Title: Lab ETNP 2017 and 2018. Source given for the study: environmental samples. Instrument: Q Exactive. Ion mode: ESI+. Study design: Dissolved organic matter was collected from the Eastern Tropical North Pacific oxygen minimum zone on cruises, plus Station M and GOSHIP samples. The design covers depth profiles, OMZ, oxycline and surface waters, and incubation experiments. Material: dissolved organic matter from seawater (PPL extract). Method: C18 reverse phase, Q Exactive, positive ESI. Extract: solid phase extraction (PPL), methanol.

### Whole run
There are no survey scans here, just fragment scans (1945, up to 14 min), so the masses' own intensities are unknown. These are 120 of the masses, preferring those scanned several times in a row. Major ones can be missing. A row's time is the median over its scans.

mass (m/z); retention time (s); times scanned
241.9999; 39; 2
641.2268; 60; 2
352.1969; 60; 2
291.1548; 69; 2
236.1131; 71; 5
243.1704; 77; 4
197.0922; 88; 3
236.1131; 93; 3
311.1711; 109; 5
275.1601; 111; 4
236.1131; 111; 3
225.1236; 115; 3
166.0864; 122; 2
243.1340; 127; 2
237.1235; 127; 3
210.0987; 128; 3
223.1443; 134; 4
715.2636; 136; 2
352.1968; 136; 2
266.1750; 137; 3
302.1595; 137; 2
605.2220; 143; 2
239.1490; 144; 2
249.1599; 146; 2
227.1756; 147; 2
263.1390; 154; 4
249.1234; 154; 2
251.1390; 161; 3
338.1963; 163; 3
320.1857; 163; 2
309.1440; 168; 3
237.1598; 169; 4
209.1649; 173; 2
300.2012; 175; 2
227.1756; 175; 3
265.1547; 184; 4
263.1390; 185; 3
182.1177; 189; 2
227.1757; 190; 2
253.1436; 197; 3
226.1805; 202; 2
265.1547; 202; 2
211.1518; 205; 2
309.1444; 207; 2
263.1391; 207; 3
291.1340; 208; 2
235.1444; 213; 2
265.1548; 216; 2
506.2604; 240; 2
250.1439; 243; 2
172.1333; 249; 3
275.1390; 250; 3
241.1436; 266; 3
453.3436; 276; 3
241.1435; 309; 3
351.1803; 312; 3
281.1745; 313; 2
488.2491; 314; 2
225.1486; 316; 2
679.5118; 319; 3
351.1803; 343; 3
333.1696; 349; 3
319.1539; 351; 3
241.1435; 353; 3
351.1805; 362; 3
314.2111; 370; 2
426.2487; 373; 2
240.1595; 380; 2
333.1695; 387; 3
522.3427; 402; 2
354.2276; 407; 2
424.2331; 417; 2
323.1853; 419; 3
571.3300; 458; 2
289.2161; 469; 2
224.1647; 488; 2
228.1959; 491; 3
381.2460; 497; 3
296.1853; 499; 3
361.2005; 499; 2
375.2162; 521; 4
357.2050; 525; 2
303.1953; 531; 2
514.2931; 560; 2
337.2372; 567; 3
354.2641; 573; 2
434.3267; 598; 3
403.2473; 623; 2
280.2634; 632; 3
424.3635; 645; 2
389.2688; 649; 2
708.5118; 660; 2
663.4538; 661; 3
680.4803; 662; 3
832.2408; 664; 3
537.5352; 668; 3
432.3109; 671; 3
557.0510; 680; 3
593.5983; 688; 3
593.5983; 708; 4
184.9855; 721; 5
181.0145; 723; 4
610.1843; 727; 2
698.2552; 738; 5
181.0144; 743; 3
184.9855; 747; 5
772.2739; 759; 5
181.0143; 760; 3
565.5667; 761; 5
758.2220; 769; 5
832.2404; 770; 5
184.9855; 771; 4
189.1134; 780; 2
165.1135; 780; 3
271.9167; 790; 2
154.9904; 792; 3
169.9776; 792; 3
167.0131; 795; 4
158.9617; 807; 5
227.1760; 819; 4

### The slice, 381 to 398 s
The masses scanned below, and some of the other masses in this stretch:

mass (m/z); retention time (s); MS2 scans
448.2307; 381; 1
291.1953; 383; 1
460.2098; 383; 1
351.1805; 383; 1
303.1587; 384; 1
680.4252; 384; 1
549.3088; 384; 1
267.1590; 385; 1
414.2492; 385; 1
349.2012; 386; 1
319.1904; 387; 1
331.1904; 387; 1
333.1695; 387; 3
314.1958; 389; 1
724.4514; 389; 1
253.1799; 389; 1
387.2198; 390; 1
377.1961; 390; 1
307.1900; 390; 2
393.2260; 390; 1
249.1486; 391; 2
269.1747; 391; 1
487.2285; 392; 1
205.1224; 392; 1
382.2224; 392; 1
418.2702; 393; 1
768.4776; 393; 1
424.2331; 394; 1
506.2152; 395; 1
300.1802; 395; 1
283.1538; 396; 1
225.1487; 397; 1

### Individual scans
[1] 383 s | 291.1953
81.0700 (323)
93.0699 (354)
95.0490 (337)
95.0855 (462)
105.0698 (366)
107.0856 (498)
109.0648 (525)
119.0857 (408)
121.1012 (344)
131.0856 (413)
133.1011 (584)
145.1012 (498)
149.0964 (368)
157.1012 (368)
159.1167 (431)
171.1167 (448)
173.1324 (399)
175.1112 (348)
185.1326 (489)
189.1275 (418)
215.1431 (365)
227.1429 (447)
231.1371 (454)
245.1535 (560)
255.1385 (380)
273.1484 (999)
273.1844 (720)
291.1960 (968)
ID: The ion is C18H27O3+. Confidence 1.00.
Peak formulas, by exact mass: 291.1960 precursor | 273.1844 C18H25O2+ (H2O lost) | 245.1535 C16H21O2+ (C2H6O lost) | 231.1371 C15H19O2+ (C3H8O lost) | 227.1429 C16H19O+ | 215.1431 C15H19O+ (C3H8O2 lost) | 189.1275 C13H17O+ | 185.1326 C14H17+ | 175.1112 C12H15O+ | 173.1324 C13H17+ | 171.1167 C13H15+ | 157.1012 C12H13+ | 149.0964 C10H13O+ | 131.0856 C10H11+ | 119.0857 C9H11+ | 109.0648 C7H9O+ | 107.0856 C8H11+ | 105.0698 C8H9+ | 95.0855 C7H11+ | 95.0490 C6H7O+ | 93.0699 C7H9+ | 81.0700 C6H9+

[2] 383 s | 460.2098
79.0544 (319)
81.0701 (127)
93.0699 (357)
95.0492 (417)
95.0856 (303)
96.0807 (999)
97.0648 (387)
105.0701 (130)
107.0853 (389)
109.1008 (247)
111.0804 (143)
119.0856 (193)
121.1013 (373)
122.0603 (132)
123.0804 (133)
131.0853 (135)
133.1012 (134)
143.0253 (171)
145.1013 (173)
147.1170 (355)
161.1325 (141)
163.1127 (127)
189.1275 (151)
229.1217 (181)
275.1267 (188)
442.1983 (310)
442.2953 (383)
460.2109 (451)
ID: Precursor loses H2O to 442.1983. Ranked ion formulas (unconfirmed): C21H35NO8P+, score 0.88. Top candidate: [M+H]+ of C21H34NO8P. If C21H35NO8P+: assigned ions: 442.1983 C21H33NO7P+, 275.1267 C16H19O4+, 229.1217 C15H17O2+, 189.1275 C13H17O+, 163.1127 C11H15O+, 161.1325 C12H17+, 147.1170 C11H15+, 131.0853 C10H11+, 123.0804 C8H11O+, 122.0603 C7H8NO+, 119.0856 C9H11+, 111.0804 C7H11O+, 109.1008 C8H13+, 107.0853 C8H11+, 105.0701 C8H9+, 97.0648 C6H9O+, 96.0807 C6H10N+, 95.0856 C7H11+, 95.0492 C6H7O+, 93.0699 C7H9+, 81.0701 C6H9+, 79.0544 C6H7+. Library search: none.

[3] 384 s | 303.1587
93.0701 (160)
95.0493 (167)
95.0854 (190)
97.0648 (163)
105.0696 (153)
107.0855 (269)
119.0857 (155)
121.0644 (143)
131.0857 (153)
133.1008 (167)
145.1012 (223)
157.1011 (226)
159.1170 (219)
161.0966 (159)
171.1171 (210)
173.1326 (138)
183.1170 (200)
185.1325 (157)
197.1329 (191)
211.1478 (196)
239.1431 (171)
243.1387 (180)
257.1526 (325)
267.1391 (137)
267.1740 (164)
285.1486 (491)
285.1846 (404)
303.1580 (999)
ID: The ion is C18H23O4+. Confidence 0.99.
Peak formulas, by exact mass: 303.1580 precursor | 285.1486 C18H21O3+ (H2O lost) | 257.1526 C17H21O2+ (CH2O2 lost) | 243.1387 C16H19O2+ (C2H4O2 lost) | 239.1431 C17H19O+ (CH2O2 + H2O lost) | 211.1478 C16H19+ (C2H4O4 lost) | 197.1329 C15H17+ | 185.1325 C14H17+ | 183.1170 C14H15+ | 173.1326 C13H17+ | 171.1171 C13H15+ | 161.0966 C11H13O+ | 157.1011 C12H13+ | 131.0857 C10H11+ | 121.0644 C8H9O+ | 119.0857 C9H11+ | 107.0855 C8H11+ | 105.0696 C8H9+ | 97.0648 C6H9O+ | 95.0854 C7H11+ | 95.0493 C6H7O+ | 93.0701 C7H9+

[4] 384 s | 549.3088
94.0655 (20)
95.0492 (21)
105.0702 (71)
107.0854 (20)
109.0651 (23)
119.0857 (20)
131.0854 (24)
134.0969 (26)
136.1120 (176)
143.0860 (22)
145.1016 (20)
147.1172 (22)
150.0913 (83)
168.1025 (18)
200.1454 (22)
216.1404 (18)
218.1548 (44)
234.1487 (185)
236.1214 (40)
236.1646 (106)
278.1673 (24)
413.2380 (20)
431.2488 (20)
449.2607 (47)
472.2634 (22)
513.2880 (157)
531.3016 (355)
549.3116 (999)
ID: Precursor loses 2 H2O to 513.2880. Low-mass fragments fit 168.1025 C9H14NO2+, 150.0913 C9H12NO+, 147.1172 C11H15+, 143.0860 C11H11+, 136.1120 C9H14N+, 134.0969 C9H12N+, 131.0854 C10H11+, 119.0857 C9H11+, 109.0651 C7H9O+, 107.0854 C8H11+, 105.0702 C8H9+, 95.0492 C6H7O+, 94.0655 C6H8N+. No formula scored well. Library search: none.

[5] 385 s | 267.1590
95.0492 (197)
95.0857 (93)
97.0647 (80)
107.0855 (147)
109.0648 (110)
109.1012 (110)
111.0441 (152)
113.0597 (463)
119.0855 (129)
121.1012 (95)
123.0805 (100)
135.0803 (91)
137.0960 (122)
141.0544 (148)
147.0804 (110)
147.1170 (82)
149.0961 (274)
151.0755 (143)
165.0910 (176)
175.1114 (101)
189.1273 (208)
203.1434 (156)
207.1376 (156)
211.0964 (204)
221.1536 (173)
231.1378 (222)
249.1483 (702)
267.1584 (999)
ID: The ion is C15H23O4+. Confidence 1.00.
Peak formulas, by exact mass: 267.1584 precursor | 249.1483 C15H21O3+ (H2O lost) | 231.1378 C15H19O2+ (2 H2O lost) | 221.1536 C14H21O2+ (CH2O2 lost) | 211.0964 C11H15O4+ (C4H8 lost) | 207.1376 C13H19O2+ (C2H4O2 lost) | 203.1434 C14H19O+ (CH2O2 + H2O lost) | 189.1273 C13H17O+ (C2H6O3 lost) | 175.1114 C12H15O+ (C3H8O3 lost) | 165.0910 C10H13O2+ | 151.0755 C9H11O2+ | 149.0961 C10H13O+ | 147.1170 C11H15+ | 147.0804 C10H11O+ | 141.0544 C7H9O3+ | 137.0960 C9H13O+ | 135.0803 C9H11O+ | 123.0805 C8H11O+ | 119.0855 C9H11+ | 113.0597 C6H9O2+ | 111.0441 C6H7O2+ | 109.1012 C8H13+ | 109.0648 C7H9O+ | 107.0855 C8H11+ | 97.0647 C6H9O+ | 95.0857 C7H11+ | 95.0492 C6H7O+

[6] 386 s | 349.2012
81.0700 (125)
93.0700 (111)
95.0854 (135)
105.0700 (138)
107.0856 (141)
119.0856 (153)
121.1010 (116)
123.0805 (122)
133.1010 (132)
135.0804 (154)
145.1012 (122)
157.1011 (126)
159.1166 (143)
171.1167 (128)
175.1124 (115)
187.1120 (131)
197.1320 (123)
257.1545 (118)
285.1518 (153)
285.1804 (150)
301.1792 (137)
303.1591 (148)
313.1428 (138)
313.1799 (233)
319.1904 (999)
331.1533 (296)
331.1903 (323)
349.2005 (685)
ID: The ion is C20H29O5+. Confidence 1.00.
Peak formulas, by exact mass: 349.2005 precursor | 331.1903 C20H27O4+ (H2O lost) | 319.1904 C19H27O4+ (CH2O lost) | 313.1799 C20H25O3+ (2 H2O lost) | 303.1591 C18H23O4+ (C2H6O lost) | 301.1792 C19H25O3+ (CH4O2 lost) | 257.1545 C17H21O2+ (C3H8O3 lost) | 197.1320 C15H17+ | 187.1120 C13H15O+ | 175.1124 C12H15O+ | 171.1167 C13H15+ | 157.1011 C12H13+ | 135.0804 C9H11O+ | 123.0805 C8H11O+ | 119.0856 C9H11+ | 107.0856 C8H11+ | 105.0700 C8H9+ | 95.0854 C7H11+ | 93.0700 C7H9+ | 81.0700 C6H9+

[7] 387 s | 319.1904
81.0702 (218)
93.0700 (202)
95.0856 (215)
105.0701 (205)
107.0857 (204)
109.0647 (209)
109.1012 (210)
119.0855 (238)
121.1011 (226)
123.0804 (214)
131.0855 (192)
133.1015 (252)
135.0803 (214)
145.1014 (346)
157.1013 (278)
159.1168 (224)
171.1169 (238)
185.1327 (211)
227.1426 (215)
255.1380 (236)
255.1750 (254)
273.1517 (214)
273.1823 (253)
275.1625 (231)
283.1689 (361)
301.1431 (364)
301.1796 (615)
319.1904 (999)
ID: The ion is C19H27O4+. Confidence 1.00.
Peak formulas, by exact mass: 319.1904 precursor | 301.1796 C19H25O3+ (H2O lost) | 283.1689 C19H23O2+ (2 H2O lost) | 255.1750 C18H23O+ (CH2O2 + H2O lost) | 255.1380 C17H19O2+ | 227.1426 C16H19O+ (C3H8O3 lost) | 185.1327 C14H17+ | 171.1169 C13H15+ | 157.1013 C12H13+ | 135.0803 C9H11O+ | 131.0855 C10H11+ | 123.0804 C8H11O+ | 119.0855 C9H11+ | 109.1012 C8H13+ | 109.0647 C7H9O+ | 107.0857 C8H11+ | 105.0701 C8H9+ | 95.0856 C7H11+ | 93.0700 C7H9+ | 81.0702 C6H9+

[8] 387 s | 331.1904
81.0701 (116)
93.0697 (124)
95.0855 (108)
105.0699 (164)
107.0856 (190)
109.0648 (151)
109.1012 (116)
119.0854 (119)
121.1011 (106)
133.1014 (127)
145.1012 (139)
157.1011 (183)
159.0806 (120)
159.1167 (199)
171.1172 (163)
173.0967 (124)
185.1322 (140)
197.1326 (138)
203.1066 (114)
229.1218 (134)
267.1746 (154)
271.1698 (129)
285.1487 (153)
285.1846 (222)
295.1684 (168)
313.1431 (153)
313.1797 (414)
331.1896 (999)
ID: The ion is C20H27O4+. Confidence 1.00.
Peak formulas, by exact mass: 331.1896 precursor | 313.1797 C20H25O3+ (H2O lost) | 295.1684 C20H23O2+ (2 H2O lost) | 285.1846 C19H25O2+ (CH2O2 lost) | 285.1487 C18H21O3+ (C2H6O lost) | 271.1698 C18H23O2+ (C2H4O2 lost) | 267.1746 C19H23O+ (CH2O2 + H2O lost) | 229.1218 C15H17O2+ | 203.1066 C13H15O2+ | 197.1326 C15H17+ | 185.1322 C14H17+ | 173.0967 C12H13O+ | 171.1172 C13H15+ | 159.0806 C11H11O+ | 157.1011 C12H13+ | 119.0854 C9H11+ | 109.1012 C8H13+ | 109.0648 C7H9O+ | 107.0856 C8H11+ | 105.0699 C8H9+ | 95.0855 C7H11+ | 93.0697 C7H9+ | 81.0701 C6H9+

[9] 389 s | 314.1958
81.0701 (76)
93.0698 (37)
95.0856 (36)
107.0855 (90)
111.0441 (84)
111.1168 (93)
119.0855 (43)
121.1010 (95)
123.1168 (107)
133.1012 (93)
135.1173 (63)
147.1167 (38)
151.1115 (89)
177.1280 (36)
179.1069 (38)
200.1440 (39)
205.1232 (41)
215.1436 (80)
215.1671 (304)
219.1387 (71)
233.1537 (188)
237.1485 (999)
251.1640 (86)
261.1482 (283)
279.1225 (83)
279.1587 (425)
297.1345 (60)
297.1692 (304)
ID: The ion is C16H28NO5+. Confidence 1.00.
Peak formulas, by exact mass: 297.1692 C16H25O5+ (NH3 lost) | 279.1587 C16H23O4+ (H2O + NH3 lost) | 261.1482 C16H21O3+ (2 H2O + NH3 lost) | 251.1640 C15H23O3+ (CH5NO2 lost) | 237.1485 C14H21O3+ (C2H7NO2 lost) | 233.1537 C15H21O2+ | 219.1387 C14H19O2+ | 215.1671 C15H21N+• | 215.1436 C15H19O+ | 205.1232 C13H17O2+ | 151.1115 C10H15O+ | 135.1173 C10H15+ | 123.1168 C9H15+ | 119.0855 C9H11+ | 111.1168 C8H15+ | 111.0441 C6H7O2+ | 107.0855 C8H11+ | 81.0701 C6H9+

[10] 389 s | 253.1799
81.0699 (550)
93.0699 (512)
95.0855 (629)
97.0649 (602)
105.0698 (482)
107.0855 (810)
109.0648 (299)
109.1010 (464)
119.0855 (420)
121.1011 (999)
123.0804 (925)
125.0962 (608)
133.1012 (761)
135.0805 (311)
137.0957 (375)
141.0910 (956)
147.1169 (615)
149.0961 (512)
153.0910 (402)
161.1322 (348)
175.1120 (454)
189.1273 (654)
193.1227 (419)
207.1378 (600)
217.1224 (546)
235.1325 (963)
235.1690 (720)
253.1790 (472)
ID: Ion C15H25O3+, likely [M+H]+ of C15H24O3; structure open. Confidence 0.71.
Peak formulas, by exact mass: 253.1790 precursor | 235.1690 C15H23O2+ (H2O lost) | 207.1378 C13H19O2+ (C2H6O lost) | 193.1227 C12H17O2+ (C3H8O lost) | 189.1273 C13H17O+ | 175.1120 C12H15O+ | 161.1322 C12H17+ (C3H8O3 lost) | 153.0910 C9H13O2+ | 149.0961 C10H13O+ | 147.1169 C11H15+ | 141.0910 C8H13O2+ | 137.0957 C9H13O+ | 135.0805 C9H11O+ | 125.0962 C8H13O+ | 123.0804 C8H11O+ | 119.0855 C9H11+ | 109.1010 C8H13+ | 109.0648 C7H9O+ | 107.0855 C8H11+ | 105.0698 C8H9+ | 97.0649 C6H9O+ | 95.0855 C7H11+ | 93.0699 C7H9+ | 81.0699 C6H9+

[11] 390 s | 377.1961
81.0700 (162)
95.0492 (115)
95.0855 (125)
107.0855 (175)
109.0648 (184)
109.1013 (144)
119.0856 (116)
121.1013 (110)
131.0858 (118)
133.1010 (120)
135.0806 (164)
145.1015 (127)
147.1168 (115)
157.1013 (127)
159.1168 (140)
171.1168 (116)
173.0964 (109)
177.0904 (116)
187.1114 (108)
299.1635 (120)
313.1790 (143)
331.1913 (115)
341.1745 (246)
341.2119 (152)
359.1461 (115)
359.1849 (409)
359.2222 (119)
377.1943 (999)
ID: The ion is C21H29O6+. Confidence 1.00. Class: Prenol lipids.
Peak formulas, by exact mass: 377.1943 precursor | 359.1849 C21H27O5+ (H2O lost) | 341.1745 C21H25O4+ (2 H2O lost) | 331.1913 C20H27O4+ (CH2O2 lost) | 313.1790 C20H25O3+ (CH2O2 + H2O lost) | 299.1635 C19H23O3+ (C2H6O3 lost) | 187.1114 C13H15O+ | 177.0904 C11H13O2+ | 173.0964 C12H13O+ | 171.1168 C13H15+ | 157.1013 C12H13+ | 147.1168 C11H15+ | 135.0806 C9H11O+ | 131.0858 C10H11+ | 119.0856 C9H11+ | 109.1013 C8H13+ | 109.0648 C7H9O+ | 107.0855 C8H11+ | 95.0855 C7H11+ | 95.0492 C6H7O+ | 81.0700 C6H9+

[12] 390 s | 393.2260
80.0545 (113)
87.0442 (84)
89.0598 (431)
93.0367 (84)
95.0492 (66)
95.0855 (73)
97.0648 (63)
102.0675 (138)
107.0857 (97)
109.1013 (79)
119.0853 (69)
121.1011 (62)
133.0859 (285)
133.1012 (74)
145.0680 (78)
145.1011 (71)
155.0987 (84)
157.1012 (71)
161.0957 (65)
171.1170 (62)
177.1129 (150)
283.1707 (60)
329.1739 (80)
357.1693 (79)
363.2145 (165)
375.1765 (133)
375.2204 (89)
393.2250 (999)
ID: Precursor loses CH2O to 363.2145. Low-mass fragments fit 171.1170 C13H15+, 157.1012 C12H13+, 119.0853 C9H11+, 109.1013 C8H13+, 107.0857 C8H11+, 97.0648 C6H9O+, 95.0855 C7H11+, 95.0492 C6H7O+, 89.0598 C4H9O2+, 87.0442 C4H7O2+. No formula scored well. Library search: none.

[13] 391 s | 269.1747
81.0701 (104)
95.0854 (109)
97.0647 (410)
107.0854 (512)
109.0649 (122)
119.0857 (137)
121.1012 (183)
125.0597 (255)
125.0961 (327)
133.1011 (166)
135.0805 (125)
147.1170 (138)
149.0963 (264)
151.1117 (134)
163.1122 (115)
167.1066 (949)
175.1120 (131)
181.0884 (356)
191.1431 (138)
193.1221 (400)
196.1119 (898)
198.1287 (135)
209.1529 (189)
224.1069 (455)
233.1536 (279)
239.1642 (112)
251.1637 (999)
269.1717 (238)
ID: The ion is C15H25O4+. Confidence 1.00.
Peak formulas, by exact mass: 269.1717 precursor | 251.1637 C15H23O3+ (H2O lost) | 239.1642 C14H23O3+ (CH2O lost) | 233.1536 C15H21O2+ (2 H2O lost) | 209.1529 C13H21O2+ (C2H4O2 lost) | 193.1221 C12H17O2+ (C3H8O2 lost) | 191.1431 C13H19O+ (C2H6O3 lost) | 175.1120 C12H15O+ | 167.1066 C10H15O2+ | 163.1122 C11H15O+ | 151.1117 C10H15O+ | 149.0963 C10H13O+ | 147.1170 C11H15+ | 135.0805 C9H11O+ | 125.0961 C8H13O+ | 125.0597 C7H9O2+ | 119.0857 C9H11+ | 109.0649 C7H9O+ | 107.0854 C8H11+ | 97.0647 C6H9O+ | 95.0854 C7H11+ | 81.0701 C6H9+

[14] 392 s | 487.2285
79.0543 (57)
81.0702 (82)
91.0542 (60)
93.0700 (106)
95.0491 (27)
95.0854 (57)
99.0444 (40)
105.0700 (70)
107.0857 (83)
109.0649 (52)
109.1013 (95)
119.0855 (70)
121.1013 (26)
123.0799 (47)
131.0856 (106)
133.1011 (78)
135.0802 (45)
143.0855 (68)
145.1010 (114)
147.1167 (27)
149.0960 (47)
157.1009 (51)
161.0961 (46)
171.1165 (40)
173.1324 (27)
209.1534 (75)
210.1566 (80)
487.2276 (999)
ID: Low-mass fragments fit 173.1324 C13H17+, 171.1165 C13H15+, 157.1009 C12H13+, 149.0960 C10H13O+, 147.1167 C11H15+, 143.0855 C11H11+, 135.0802 C9H11O+, 131.0856 C10H11+, 119.0855 C9H11+, 109.1013 C8H13+, 109.0649 C7H9O+, 107.0857 C8H11+, 105.0700 C8H9+, 99.0444 C5H7O2+, 95.0854 C7H11+, 95.0491 C6H7O+, 93.0700 C7H9+, 91.0542 C7H7+, 81.0702 C6H9+, 79.0543 C6H7+. No formula scored well. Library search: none.

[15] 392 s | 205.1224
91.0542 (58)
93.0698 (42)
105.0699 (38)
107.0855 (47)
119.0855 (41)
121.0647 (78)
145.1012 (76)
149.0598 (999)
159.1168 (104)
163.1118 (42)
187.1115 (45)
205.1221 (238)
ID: The ion is C13H17O2+. Confidence 1.00.
Peak formulas, by exact mass: 205.1221 precursor | 187.1115 C13H15O+ (H2O lost) | 163.1118 C11H15O+ (C2H2O lost) | 149.0598 C9H9O2+ (C4H8 lost) | 121.0647 C8H9O+ (C5H8O lost) | 119.0855 C9H11+ (C4H6O2 lost) | 107.0855 C8H11+ (C5H6O2 lost) | 93.0698 C7H9+ | 91.0542 C7H7+

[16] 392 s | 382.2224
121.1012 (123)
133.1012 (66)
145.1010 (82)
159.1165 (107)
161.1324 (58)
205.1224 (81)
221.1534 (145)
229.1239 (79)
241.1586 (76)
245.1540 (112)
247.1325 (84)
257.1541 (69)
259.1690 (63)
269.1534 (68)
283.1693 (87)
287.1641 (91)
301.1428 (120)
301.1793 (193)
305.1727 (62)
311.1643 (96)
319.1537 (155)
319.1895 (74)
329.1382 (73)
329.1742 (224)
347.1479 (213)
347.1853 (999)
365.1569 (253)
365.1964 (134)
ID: Ion C20H32NO6+, likely [M+NH4]+ of C20H28O6; structure open. Confidence 0.98.
Peak formulas, by exact mass: 365.1964 C20H29O6+ (NH3 lost) | 347.1853 C20H27O5+ (H2O + NH3 lost) | 329.1742 C20H25O4+ (2 H2O + NH3 lost) | 319.1895 C19H27O4+ (CH5NO2 lost) | 319.1537 C18H23O5+ | 311.1643 C20H23O3+ | 301.1793 C19H25O3+ | 301.1428 C18H21O4+ | 287.1641 C18H23O3+ | 283.1693 C19H23O2+ | 269.1534 C18H21O2+ | 259.1690 C17H23O2+ | 257.1541 C17H21O2+ | 247.1325 C15H19O3+ | 245.1540 C16H21O2+ | 241.1586 C17H21O+ | 221.1534 C14H21O2+ | 205.1224 C13H17O2+ | 161.1324 C12H17+

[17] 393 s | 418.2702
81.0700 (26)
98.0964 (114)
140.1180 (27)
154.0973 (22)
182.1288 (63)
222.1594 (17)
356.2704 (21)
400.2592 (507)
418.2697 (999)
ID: Ion C23H36N3O4+, likely [M+H]+ of C23H35N3O4; structure open. Confidence 0.91.
Peak formulas, by exact mass: 418.2697 precursor | 400.2592 C23H34N3O3+ (H2O lost) | 356.2704 C22H34N3O+ (CH2O3 lost) | 182.1288 C9H16N3O+ | 154.0973 C7H12N3O+ | 140.1180 C7H14N3+ | 98.0964 C6H12N+ | 81.0700 C6H9+

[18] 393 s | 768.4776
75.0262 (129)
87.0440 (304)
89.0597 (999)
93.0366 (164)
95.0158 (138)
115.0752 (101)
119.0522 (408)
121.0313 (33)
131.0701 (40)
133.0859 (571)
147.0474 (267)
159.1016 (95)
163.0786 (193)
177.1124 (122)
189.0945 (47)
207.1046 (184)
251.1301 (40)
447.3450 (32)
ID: Low-mass fragments fit 159.1016 C8H15O3+, 115.0752 C6H11O2+, 89.0597 C4H9O2+, 87.0440 C4H7O2+. No formula scored well. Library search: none.

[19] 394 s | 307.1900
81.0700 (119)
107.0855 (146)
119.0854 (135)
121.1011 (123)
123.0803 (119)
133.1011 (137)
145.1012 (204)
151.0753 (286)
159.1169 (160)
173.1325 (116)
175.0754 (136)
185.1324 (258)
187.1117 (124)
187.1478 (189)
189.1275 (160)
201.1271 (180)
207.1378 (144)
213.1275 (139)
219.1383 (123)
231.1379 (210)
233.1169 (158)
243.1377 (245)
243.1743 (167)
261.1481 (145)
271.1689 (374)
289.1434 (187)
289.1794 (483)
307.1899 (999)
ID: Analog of parthenolide (C=C1C(=O)OC2C1CCC(C)=CCCC1(C)OC21); mass difference +58.0419, +C3H6O. So [M+H]+ of C18H26O4. Treat the relationship as a lead only.
Peak formulas, by exact mass: 307.1899 precursor | 289.1794 C18H25O3+ (H2O lost) | 271.1689 C18H23O2+ (2 H2O lost) | 261.1481 C16H21O3+ (C2H6O lost) | 243.1743 C17H23O+ (CH2O2 + H2O lost) | 233.1169 C14H17O3+ (C4H10O lost) | 231.1379 C15H19O2+ (C3H8O2 lost) | 219.1383 C14H19O2+ (C4H8O2 lost) | 213.1275 C15H17O+ | 201.1271 C14H17O+ | 189.1275 C13H17O+ | 187.1478 C14H19+ | 187.1117 C13H15O+ | 185.1324 C14H17+ | 175.0754 C11H11O2+ | 151.0753 C9H11O2+ | 123.0803 C8H11O+ | 119.0854 C9H11+ | 107.0855 C8H11+ | 81.0700 C6H9+

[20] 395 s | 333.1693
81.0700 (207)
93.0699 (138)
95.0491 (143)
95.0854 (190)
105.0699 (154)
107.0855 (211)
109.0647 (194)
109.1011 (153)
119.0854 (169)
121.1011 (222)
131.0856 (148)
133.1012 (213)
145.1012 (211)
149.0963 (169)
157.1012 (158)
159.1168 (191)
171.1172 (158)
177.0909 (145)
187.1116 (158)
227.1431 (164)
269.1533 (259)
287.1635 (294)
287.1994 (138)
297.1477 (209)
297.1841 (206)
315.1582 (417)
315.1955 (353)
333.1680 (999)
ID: The ion is C19H25O5+. Confidence 1.00.
Peak formulas, by exact mass: 333.1680 precursor | 315.1582 C19H23O4+ (H2O lost) | 297.1477 C19H21O3+ (2 H2O lost) | 287.1635 C18H23O3+ (CH2O2 lost) | 269.1533 C18H21O2+ (CH2O2 + H2O lost) | 227.1431 C16H19O+ | 187.1116 C13H15O+ | 177.0909 C11H13O2+ | 171.1172 C13H15+ | 157.1012 C12H13+ | 149.0963 C10H13O+ | 131.0856 C10H11+ | 119.0854 C9H11+ | 109.1011 C8H13+ | 109.0647 C7H9O+ | 107.0855 C8H11+ | 105.0699 C8H9+ | 95.0854 C7H11+ | 95.0491 C6H7O+ | 93.0699 C7H9+ | 81.0700 C6H9+

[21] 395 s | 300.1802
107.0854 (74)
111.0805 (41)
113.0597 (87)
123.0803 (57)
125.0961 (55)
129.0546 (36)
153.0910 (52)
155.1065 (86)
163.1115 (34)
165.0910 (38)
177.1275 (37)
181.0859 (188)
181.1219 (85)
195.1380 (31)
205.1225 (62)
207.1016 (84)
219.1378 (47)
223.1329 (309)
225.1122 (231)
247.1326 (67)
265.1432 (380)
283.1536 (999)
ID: Ion C15H26NO5+, likely [M+NH4]+ of C15H22O5; structure open. Confidence 0.99.
Peak formulas, by exact mass: 283.1536 C15H23O5+ (NH3 lost) | 265.1432 C15H21O4+ (H2O + NH3 lost) | 247.1326 C15H19O3+ (2 H2O + NH3 lost) | 225.1122 C12H17O4+ (C3H9NO lost) | 223.1329 C13H19O3+ (C2H7NO2 lost) | 219.1378 C14H19O2+ | 207.1016 C12H15O3+ | 205.1225 C13H17O2+ | 181.1219 C11H17O2+ | 181.0859 C10H13O3+ | 155.1065 C9H15O2+ | 153.0910 C9H13O2+ | 125.0961 C8H13O+ | 123.0803 C8H11O+ | 113.0597 C6H9O2+ | 111.0805 C7H11O+ | 107.0854 C8H11+

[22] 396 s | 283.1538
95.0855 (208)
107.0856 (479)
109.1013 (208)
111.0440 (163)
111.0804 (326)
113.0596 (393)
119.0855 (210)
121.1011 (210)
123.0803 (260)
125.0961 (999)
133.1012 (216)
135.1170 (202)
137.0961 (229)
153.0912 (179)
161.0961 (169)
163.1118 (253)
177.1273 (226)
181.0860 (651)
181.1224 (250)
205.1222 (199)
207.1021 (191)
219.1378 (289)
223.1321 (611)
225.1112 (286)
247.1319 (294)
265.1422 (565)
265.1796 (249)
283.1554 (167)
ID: Elutes with scan 21, and the two masses fit one molecule, C15H22O5, as [M+NH4]+ there and [M+H]+ here. That would make the ion C15H23O5+.
Peak formulas, by exact mass: 283.1554 precursor | 247.1319 C15H19O3+ (2 H2O lost) | 225.1112 C12H17O4+ (C3H6O lost) | 223.1321 C13H19O3+ (C2H4O2 lost) | 219.1378 C14H19O2+ (CH2O2 + H2O lost) | 207.1021 C12H15O3+ (C3H8O2 lost) | 205.1222 C13H17O2+ (C2H6O3 lost) | 181.1224 C11H17O2+ | 181.0860 C10H13O3+ | 177.1273 C12H17O+ | 163.1118 C11H15O+ | 161.0961 C11H13O+ | 153.0912 C9H13O2+ | 137.0961 C9H13O+ | 135.1170 C10H15+ | 125.0961 C8H13O+ | 123.0803 C8H11O+ | 119.0855 C9H11+ | 113.0596 C6H9O2+ | 111.0804 C7H11O+ | 111.0440 C6H7O2+ | 109.1013 C8H13+ | 107.0856 C8H11+ | 95.0855 C7H11+

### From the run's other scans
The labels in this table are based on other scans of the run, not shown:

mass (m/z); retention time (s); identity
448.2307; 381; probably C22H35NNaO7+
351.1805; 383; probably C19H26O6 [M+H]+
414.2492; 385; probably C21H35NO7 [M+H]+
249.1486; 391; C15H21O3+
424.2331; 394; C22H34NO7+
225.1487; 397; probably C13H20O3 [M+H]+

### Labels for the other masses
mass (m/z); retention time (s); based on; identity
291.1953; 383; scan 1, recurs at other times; C18H27O3+ (perhaps background, or a peak's tail)
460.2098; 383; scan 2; not assigned
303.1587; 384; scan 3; C18H23O4+
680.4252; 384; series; likely an ethoxylated polymer, in a series 44.026 Da apart in neutral mass
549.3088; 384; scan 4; not assigned
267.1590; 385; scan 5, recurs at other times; C15H23O4+ (perhaps background, or a peak's tail)
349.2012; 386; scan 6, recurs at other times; C20H29O5+ (perhaps background, or a peak's tail)
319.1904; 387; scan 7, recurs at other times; C19H27O4+ (perhaps background, or a peak's tail)
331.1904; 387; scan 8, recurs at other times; C20H27O4+ (perhaps background, or a peak's tail)
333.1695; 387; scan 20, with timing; probably [M+H-H2O]+ of the molecule that gives 351.1805 (C19H26O6)
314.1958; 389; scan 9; C16H28NO5+
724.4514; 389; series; likely an ethoxylated polymer, in a series 44.026 Da apart in neutral mass
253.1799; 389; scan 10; probably C15H24O3 [M+H]+
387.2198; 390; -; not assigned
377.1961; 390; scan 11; C21H29O6+
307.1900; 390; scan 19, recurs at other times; probably C18H26O4 [M+H]+ (perhaps background, or a peak's tail)
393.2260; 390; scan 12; not assigned
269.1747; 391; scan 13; C15H25O4+
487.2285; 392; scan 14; not assigned
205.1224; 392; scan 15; C13H17O2+
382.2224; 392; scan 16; probably C20H28O6 [M+NH4]+
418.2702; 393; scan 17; probably C23H35N3O4 [M+H]+
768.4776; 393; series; likely an ethoxylated polymer, in a series 44.026 Da apart in neutral mass
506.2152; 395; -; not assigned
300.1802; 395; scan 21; probably C15H22O5 [M+NH4]+
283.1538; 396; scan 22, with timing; probably [M+H]+ of the molecule that gives 300.1802 (C15H22O5)

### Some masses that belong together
- At 383 s, 2 masses probably come from one molecule, C19H26O6: 351.1805 [M+H]+ and 333.1695 [M+H-H2O]+.
- At 395 s, 2 masses probably come from one molecule, C15H22O5: 300.1802 [M+NH4]+ and 283.1538 [M+H]+.